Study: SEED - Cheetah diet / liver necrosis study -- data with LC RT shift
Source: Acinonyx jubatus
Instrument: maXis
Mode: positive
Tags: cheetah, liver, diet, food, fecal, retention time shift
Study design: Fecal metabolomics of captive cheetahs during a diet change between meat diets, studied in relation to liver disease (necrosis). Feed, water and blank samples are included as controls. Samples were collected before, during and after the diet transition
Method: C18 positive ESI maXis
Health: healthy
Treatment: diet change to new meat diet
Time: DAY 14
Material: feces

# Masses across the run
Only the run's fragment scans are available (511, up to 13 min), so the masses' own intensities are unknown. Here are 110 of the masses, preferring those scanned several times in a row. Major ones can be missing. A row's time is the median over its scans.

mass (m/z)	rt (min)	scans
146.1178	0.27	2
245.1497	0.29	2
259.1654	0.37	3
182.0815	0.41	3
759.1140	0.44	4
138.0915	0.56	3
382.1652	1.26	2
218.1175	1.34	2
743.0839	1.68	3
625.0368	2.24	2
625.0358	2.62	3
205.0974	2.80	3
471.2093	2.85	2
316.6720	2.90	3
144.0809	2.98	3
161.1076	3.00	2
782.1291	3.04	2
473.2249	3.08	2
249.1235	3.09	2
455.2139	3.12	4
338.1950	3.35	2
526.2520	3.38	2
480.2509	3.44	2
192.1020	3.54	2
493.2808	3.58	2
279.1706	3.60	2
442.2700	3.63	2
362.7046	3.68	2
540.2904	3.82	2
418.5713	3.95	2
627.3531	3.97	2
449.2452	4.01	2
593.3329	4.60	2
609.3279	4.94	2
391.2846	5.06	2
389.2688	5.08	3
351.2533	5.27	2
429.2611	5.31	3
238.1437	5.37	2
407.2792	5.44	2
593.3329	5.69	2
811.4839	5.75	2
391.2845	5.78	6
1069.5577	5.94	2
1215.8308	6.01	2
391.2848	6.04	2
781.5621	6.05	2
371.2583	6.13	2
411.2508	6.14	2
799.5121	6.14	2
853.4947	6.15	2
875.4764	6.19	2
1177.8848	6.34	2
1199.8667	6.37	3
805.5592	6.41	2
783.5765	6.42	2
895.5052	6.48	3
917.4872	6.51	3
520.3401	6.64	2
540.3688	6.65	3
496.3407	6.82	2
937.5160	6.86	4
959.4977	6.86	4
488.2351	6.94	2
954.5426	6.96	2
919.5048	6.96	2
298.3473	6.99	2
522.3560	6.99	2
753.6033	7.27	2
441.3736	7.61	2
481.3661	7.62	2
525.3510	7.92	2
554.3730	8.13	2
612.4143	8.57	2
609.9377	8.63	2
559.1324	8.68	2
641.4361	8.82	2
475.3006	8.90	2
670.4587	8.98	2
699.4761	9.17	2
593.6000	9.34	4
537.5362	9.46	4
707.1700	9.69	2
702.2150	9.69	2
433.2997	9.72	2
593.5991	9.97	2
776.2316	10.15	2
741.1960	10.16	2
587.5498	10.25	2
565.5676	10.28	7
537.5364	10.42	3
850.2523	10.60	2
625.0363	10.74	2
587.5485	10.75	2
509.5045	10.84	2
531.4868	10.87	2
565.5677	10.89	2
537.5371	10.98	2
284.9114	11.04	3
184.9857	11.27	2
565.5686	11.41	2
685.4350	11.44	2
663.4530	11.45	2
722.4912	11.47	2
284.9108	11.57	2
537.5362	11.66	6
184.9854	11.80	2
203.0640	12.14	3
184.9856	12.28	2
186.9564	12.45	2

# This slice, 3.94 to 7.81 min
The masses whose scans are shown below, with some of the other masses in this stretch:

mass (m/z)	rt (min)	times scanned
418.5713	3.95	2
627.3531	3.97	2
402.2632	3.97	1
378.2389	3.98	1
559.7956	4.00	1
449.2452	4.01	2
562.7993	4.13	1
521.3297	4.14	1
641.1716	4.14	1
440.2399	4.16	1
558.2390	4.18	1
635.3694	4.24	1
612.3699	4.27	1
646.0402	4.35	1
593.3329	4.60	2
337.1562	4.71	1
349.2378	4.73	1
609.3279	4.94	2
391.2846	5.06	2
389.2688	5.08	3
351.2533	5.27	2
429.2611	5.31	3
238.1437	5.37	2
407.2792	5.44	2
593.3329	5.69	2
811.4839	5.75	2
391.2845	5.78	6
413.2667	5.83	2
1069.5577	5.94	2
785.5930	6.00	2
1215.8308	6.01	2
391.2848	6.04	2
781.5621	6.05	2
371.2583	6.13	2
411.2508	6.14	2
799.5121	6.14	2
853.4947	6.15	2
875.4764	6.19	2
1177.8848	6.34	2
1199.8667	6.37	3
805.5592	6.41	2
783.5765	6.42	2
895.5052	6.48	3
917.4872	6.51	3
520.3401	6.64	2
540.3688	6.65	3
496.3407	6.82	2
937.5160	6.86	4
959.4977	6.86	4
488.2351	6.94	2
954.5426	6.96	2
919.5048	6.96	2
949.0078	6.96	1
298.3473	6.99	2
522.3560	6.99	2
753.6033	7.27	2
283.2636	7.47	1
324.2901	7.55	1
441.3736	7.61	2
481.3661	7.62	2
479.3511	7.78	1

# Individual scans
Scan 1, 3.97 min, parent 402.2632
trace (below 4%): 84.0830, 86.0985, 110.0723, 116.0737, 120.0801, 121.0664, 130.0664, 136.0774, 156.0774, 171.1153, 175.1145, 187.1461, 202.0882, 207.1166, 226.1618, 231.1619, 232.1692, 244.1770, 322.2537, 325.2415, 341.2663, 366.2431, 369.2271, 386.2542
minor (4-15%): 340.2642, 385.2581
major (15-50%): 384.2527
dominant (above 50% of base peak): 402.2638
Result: Tentative composition C24H36NO4+. This scan alone may not settle the call.

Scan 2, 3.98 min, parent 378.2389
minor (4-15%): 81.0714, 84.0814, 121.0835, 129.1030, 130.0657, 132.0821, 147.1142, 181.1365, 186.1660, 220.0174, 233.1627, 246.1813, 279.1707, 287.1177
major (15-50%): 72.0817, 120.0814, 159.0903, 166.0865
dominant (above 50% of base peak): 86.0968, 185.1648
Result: C20H32N3O4+; most likely C20H31N3O4 as [M+H]+. No structure assigned. Confidence 0.97. Likely class: Polypeptides.
Candidates for C20H31N3O4 [M+H]+, with the chance of each:
Val-Leu-Phe, CC(C)CC(NC(=O)C(N)C(C)C)C(=O)NC(Cc1ccccc1)C(=O)O (0.19)
Val-Ile-Phe, CCC(C)C(NC(=O)C(N)C(C)C)C(=O)NC(Cc1ccccc1)C(=O)O (0.08)
none of these (0.73)

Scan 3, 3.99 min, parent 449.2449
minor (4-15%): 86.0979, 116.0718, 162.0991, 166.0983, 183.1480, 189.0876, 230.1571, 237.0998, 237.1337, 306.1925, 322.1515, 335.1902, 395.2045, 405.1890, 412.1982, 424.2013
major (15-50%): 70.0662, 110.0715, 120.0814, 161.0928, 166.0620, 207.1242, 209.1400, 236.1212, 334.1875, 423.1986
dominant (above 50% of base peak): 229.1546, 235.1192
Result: Probably not a sample metabolite as such: magnesium adduct ion, MgC17H37N4O8+. Confidence 0.81.

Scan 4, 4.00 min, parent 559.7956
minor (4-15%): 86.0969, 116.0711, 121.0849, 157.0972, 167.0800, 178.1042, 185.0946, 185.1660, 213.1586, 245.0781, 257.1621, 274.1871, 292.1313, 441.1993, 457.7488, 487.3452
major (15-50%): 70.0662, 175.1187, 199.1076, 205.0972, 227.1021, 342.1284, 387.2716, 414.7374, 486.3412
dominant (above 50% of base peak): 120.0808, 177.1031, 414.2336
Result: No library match. Formula: undetermined. Fragments with one fitting formula: 157.0972 C7H13N2O2+, 120.0808 C8H10N+, 116.0711 C5H10NO2+, 86.0969 C5H12N+. Commonly read as 120.0808 (phenylalanine immonium), though other structures fit.

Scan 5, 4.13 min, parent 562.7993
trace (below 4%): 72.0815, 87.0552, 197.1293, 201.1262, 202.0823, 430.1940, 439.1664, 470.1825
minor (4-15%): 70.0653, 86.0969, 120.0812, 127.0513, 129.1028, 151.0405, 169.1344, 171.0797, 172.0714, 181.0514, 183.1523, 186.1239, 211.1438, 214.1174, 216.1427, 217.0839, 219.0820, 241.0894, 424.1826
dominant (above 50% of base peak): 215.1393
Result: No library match. Formula: undetermined. Fragments with one fitting formula: 169.1344 C9H17N2O+, 120.0812 C8H10N+, 86.0969 C5H12N+, 70.0653 C4H8N+.

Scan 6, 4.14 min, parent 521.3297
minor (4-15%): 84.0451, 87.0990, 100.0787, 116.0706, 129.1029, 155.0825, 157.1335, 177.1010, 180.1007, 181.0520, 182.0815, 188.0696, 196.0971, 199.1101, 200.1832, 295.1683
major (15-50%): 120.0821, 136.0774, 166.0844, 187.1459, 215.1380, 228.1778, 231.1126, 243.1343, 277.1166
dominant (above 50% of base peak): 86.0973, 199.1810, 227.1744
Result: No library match. Formula: undetermined. Fragments with one fitting formula: 157.1335 C8H17N2O+, 129.1029 C6H13N2O+, 116.0706 C5H10NO2+, 84.0451 C4H6NO+.

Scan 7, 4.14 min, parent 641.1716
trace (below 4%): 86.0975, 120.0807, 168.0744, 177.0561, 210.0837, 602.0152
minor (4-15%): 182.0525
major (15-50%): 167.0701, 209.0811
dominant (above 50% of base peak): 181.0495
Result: Tentative composition C28H33O17+. Confidence 0.67.

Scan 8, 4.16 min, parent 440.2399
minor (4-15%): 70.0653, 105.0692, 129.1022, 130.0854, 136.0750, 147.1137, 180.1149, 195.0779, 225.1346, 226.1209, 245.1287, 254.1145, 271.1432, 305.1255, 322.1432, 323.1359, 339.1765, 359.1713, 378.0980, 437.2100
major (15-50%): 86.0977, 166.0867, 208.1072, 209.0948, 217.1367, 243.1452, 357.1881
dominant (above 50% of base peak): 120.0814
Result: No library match. Formula: undetermined. Fragments with one fitting formula: 147.1137 C6H15N2O2+, 129.1022 C6H13N2O+, 120.0814 C8H10N+, 70.0653 C4H8N+. Commonly read as 120.0814 (phenylalanine immonium), though other structures fit.

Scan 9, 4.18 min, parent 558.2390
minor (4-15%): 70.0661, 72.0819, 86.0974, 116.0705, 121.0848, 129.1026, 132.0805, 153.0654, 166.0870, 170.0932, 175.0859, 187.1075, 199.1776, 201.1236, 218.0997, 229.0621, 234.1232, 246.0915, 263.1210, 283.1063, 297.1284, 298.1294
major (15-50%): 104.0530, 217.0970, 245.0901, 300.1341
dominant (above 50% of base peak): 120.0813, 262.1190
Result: [M+H]+ of C27H35N5O6S; probably CSCCC(NC(=O)C(CC(N)=O)NC(=O)C(N)Cc1ccccc1)C(=O)NC(Cc1ccccc1)C(=O)O or a near isomer. Confidence 0.73. Likely class: Polypeptides.

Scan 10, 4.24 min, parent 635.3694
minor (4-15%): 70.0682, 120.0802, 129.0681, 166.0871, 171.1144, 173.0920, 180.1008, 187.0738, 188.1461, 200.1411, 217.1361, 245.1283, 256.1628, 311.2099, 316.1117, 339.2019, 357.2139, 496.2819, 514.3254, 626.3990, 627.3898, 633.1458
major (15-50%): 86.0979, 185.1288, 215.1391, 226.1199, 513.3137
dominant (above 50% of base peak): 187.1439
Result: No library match. Formula: undetermined. Fragments with one fitting formula: 173.0920 C7H13N2O3+, 166.0871 C9H12NO2+.

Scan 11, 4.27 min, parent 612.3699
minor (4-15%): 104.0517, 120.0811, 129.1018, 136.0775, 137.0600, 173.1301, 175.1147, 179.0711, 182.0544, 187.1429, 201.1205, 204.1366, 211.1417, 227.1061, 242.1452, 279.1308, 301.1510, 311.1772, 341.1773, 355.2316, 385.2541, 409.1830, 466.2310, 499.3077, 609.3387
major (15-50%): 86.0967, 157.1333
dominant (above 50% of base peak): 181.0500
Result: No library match. Formula: undetermined. Fragments with one fitting formula: 120.0811 C8H10N+, 86.0967 C5H12N+. Commonly read as 86.0967 (leucine or isoleucine immonium), though other structures fit.

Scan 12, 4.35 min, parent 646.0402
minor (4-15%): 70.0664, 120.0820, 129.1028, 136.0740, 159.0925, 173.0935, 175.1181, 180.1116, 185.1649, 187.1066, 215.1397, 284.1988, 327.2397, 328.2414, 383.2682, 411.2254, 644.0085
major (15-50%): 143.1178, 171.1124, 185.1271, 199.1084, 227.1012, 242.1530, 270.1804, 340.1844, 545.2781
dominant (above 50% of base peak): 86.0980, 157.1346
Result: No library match. Formula: undetermined. Fragments with one fitting formula: 159.0925 C10H11N2+, 143.1178 C7H15N2O+, 129.1028 C6H13N2O+.

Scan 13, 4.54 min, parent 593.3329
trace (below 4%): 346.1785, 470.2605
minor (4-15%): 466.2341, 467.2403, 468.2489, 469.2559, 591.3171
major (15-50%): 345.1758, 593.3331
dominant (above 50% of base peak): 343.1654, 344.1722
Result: C33H45N4O6+; most likely C33H44N4O6 as [M+H]+. No structure assigned.

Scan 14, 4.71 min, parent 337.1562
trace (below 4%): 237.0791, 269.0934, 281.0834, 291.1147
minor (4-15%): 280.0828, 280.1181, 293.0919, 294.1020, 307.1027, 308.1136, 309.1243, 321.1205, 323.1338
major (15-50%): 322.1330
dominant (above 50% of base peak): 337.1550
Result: Assigned product ions: 309.1243 C18H17N2O3+, 293.0919 C17H13N2O3+, 269.0934 C15H13N2O3+. C20H21N2O3+; most likely C20H20N2O3 as [M+H]+. No structure assigned. Confidence 0.78.

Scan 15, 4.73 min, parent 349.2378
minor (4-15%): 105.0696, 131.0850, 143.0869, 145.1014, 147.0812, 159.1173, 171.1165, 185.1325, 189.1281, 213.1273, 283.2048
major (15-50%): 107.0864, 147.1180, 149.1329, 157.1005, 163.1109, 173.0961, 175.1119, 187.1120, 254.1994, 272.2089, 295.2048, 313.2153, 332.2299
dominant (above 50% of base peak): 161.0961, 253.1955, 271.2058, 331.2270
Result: Assigned ions: 331.2270 C21H31O3+, 271.2058 C19H27O+, 253.1955 C19H25+. [M+H]+ of C21H32O4; best candidate, uncertain: Alfadolone, CC12CC(=O)C3C(CCC4CC(O)CCC43C)C1CCC2C(=O)CO. Confidence 0.52. Likely class: Steroids and steroid derivatives.
Candidates for C21H32O4 [M+H]+, with the chance of each:
Alfadolone, CC12CC(=O)C3C(CCC4CC(O)CCC43C)C1CCC2C(=O)CO (0.52)
CC(=O)C1(O)CCC2C3CCC4CC(O)CCC4(C)C3C(=O)CC21C (0.19)
CC12CCC3C(CCC4=CC(=O)CC(O)C43C)C1CCC2C(O)CO (0.05)
CC(=O)C1CCC2C3CCC4CC(O)C(O)CC4(C)C3C(=O)CC12C (0.03)
none of these (0.21)

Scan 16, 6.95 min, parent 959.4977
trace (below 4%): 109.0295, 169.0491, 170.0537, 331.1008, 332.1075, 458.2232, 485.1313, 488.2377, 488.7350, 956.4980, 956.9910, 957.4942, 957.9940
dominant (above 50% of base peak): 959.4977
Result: C49H76NaO17+; most likely C49H76O17 as [M+Na]+. No structure assigned. Confidence 0.82. Likely class: Prenol lipids. Another ion of the same compound would help confirm this.

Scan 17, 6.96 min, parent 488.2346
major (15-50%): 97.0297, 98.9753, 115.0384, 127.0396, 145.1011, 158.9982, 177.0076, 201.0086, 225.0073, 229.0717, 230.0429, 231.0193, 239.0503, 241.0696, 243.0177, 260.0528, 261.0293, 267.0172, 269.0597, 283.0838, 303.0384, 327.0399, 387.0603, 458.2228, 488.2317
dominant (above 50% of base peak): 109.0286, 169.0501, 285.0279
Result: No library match. Formula: undetermined. Fragments with one fitting formula: 169.0501 C8H9O4+, 145.1011 C11H13+, 127.0396 C6H7O3+, 109.0286 C6H5O2+.

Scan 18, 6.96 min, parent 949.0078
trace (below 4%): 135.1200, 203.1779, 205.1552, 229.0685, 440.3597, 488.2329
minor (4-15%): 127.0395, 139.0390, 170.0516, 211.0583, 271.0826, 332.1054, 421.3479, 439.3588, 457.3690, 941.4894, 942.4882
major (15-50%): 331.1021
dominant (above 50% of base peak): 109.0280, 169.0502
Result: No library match. Formula: undetermined. Fragments with one fitting formula: 169.0502 C8H9O4+, 139.0390 C7H7O3+, 127.0395 C6H7O3+.

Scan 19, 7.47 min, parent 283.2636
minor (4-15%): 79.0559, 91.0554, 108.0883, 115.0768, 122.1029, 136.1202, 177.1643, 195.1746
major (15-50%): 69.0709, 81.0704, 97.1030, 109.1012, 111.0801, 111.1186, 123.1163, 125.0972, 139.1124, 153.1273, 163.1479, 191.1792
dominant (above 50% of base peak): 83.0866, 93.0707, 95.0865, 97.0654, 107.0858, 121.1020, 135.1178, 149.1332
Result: C18H35O2+; most likely C18H34O2 as [M+H]+. No structure assigned. Confidence 0.86. Likely class: Fatty Acyls.

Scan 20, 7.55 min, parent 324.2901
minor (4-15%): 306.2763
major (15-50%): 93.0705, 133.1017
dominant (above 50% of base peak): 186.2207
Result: Ion formula C20H38NO2+; adduct and structure open.

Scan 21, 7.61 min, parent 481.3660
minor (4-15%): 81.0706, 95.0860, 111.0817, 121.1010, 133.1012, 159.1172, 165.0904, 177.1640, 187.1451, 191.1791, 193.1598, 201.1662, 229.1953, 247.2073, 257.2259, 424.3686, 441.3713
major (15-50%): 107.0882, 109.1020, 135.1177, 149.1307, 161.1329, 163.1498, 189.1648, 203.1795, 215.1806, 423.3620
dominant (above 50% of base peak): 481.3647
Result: C30H50NaO3+; most likely C30H50O3 as [M+Na]+. No structure assigned. Confidence 0.85.

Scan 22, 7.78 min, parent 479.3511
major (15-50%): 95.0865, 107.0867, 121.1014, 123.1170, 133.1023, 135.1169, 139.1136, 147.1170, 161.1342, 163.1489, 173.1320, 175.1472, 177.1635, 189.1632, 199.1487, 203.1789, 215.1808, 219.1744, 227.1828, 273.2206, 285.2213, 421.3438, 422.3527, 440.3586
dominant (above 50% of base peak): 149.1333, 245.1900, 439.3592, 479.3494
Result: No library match. Formula candidates: C32H47O3+ 0.23. Fragments with one fitting formula: 149.1333 C11H17+, 147.1170 C11H15+, 135.1169 C10H15+, 123.1170 C9H15+, 121.1014 C9H13+.

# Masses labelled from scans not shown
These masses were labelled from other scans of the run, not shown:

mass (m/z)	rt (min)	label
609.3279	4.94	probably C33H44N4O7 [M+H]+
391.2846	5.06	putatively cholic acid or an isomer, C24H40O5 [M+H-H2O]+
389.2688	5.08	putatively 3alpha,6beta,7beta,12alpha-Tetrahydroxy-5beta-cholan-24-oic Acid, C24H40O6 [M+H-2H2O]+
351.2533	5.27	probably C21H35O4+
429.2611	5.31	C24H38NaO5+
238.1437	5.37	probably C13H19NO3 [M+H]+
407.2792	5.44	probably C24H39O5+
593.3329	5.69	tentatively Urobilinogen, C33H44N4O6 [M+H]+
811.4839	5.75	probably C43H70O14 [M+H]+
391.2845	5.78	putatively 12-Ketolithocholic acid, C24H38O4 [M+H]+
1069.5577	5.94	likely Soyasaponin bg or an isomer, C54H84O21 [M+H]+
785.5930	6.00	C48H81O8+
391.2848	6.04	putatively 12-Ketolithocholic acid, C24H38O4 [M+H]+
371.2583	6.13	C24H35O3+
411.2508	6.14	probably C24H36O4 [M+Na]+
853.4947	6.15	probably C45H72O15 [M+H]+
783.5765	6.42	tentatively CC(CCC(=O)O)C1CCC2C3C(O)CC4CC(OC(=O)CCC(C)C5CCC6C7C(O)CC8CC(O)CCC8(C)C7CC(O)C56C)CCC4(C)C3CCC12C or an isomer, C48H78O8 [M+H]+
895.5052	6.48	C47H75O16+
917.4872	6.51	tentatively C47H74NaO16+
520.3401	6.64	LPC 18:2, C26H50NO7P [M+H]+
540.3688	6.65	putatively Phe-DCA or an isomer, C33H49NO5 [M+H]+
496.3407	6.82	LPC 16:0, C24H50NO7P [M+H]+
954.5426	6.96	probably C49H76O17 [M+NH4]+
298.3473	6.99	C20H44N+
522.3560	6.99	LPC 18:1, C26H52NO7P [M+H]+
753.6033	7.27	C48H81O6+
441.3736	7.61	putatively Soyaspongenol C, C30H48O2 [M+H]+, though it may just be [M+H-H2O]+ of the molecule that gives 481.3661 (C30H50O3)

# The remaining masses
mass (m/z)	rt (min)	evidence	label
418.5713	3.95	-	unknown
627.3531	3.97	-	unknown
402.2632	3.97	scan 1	tentatively C24H36NO4+
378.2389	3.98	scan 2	probably C20H31N3O4 [M+H]+
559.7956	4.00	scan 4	unknown
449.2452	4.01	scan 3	probably a magnesium adduct ion
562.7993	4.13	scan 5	unknown
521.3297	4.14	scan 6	unknown
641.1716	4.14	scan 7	tentatively C28H33O17+
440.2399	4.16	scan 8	unknown
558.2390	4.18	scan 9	likely CSCCC(NC(=O)C(CC(N)=O)NC(=O)C(N)Cc1ccccc1)C(=O)NC(Cc1ccccc1)C(=O)O or an isomer, C27H35N5O6S [M+H]+
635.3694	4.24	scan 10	unknown
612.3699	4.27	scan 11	unknown
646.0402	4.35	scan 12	unknown
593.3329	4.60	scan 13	probably C33H44N4O6 [M+H]+
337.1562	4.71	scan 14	probably C20H20N2O3 [M+H]+
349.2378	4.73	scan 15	tentatively Alfadolone, C21H32O4 [M+H]+
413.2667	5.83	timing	probably [M+Na]+ of the molecule that gives 391.2845 (putatively 12-Ketolithocholic acid)
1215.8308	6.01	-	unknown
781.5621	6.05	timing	probably [2M+H]+ of the molecule that gives 391.2848 (putatively 12-Ketolithocholic acid)
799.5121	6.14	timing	probably [2M+Na]+ of the molecule that gives 411.2508 (C24H36O4)
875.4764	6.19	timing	probably [M+Na]+ of the molecule that gives 853.4947 (C45H72O15)
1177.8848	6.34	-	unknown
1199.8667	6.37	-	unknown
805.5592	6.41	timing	probably [M+Na]+ of the molecule that gives 783.5765 (C48H78O8)
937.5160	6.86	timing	probably [M+H]+ of the molecule that gives 959.4977 (C49H76O17)
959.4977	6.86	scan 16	probably C49H76O17 [M+Na]+
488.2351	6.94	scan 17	unknown
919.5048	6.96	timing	probably [M+H-H2O]+ of the molecule that gives 954.5426 (C49H76O17)
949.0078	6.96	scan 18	unknown
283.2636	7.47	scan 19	probably C18H34O2 [M+H]+
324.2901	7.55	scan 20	probably C20H38NO2+
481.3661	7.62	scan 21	probably C30H50O3 [M+Na]+
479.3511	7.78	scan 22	unknown

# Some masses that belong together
- At 5.78 min, 2 masses probably come from one molecule, putatively 12-Ketolithocholic acid (C24H38O4): 391.2845 [M+H]+ and 413.2667 [M+Na]+.
- At 6.04 min, 2 masses probably come from one molecule, putatively 12-Ketolithocholic acid (C24H38O4): 391.2848 [M+H]+ and 781.5621 [2M+H]+.
- At 6.14 min, 2 masses probably come from one molecule, C24H36O4: 411.2508 [M+Na]+ and 799.5121 [2M+Na]+.
- At 6.15 min, 2 masses probably come from one molecule, C45H72O15: 853.4947 [M+H]+ and 875.4764 [M+Na]+.
- At 6.42 min, 2 masses probably come from one molecule, tentatively CC(CCC(=O)O)C1CCC2C3C(O)CC4CC(OC(=O)CCC(C)C5CCC6C7C(O)CC8CC(O)CCC8(C)C7CC(O)C56C)CCC4(C)C3CCC12C or an isomer (C48H78O8): 783.5765 [M+H]+ and 805.5592 [M+Na]+.
- At 6.86 min, 2 masses probably come from one molecule, C49H76O17: 959.4977 [M+Na]+ and 937.5160 [M+H]+.
- At 6.96 min, 2 masses probably come from one molecule, C49H76O17: 954.5426 [M+NH4]+ and 919.5048 [M+H-H2O]+.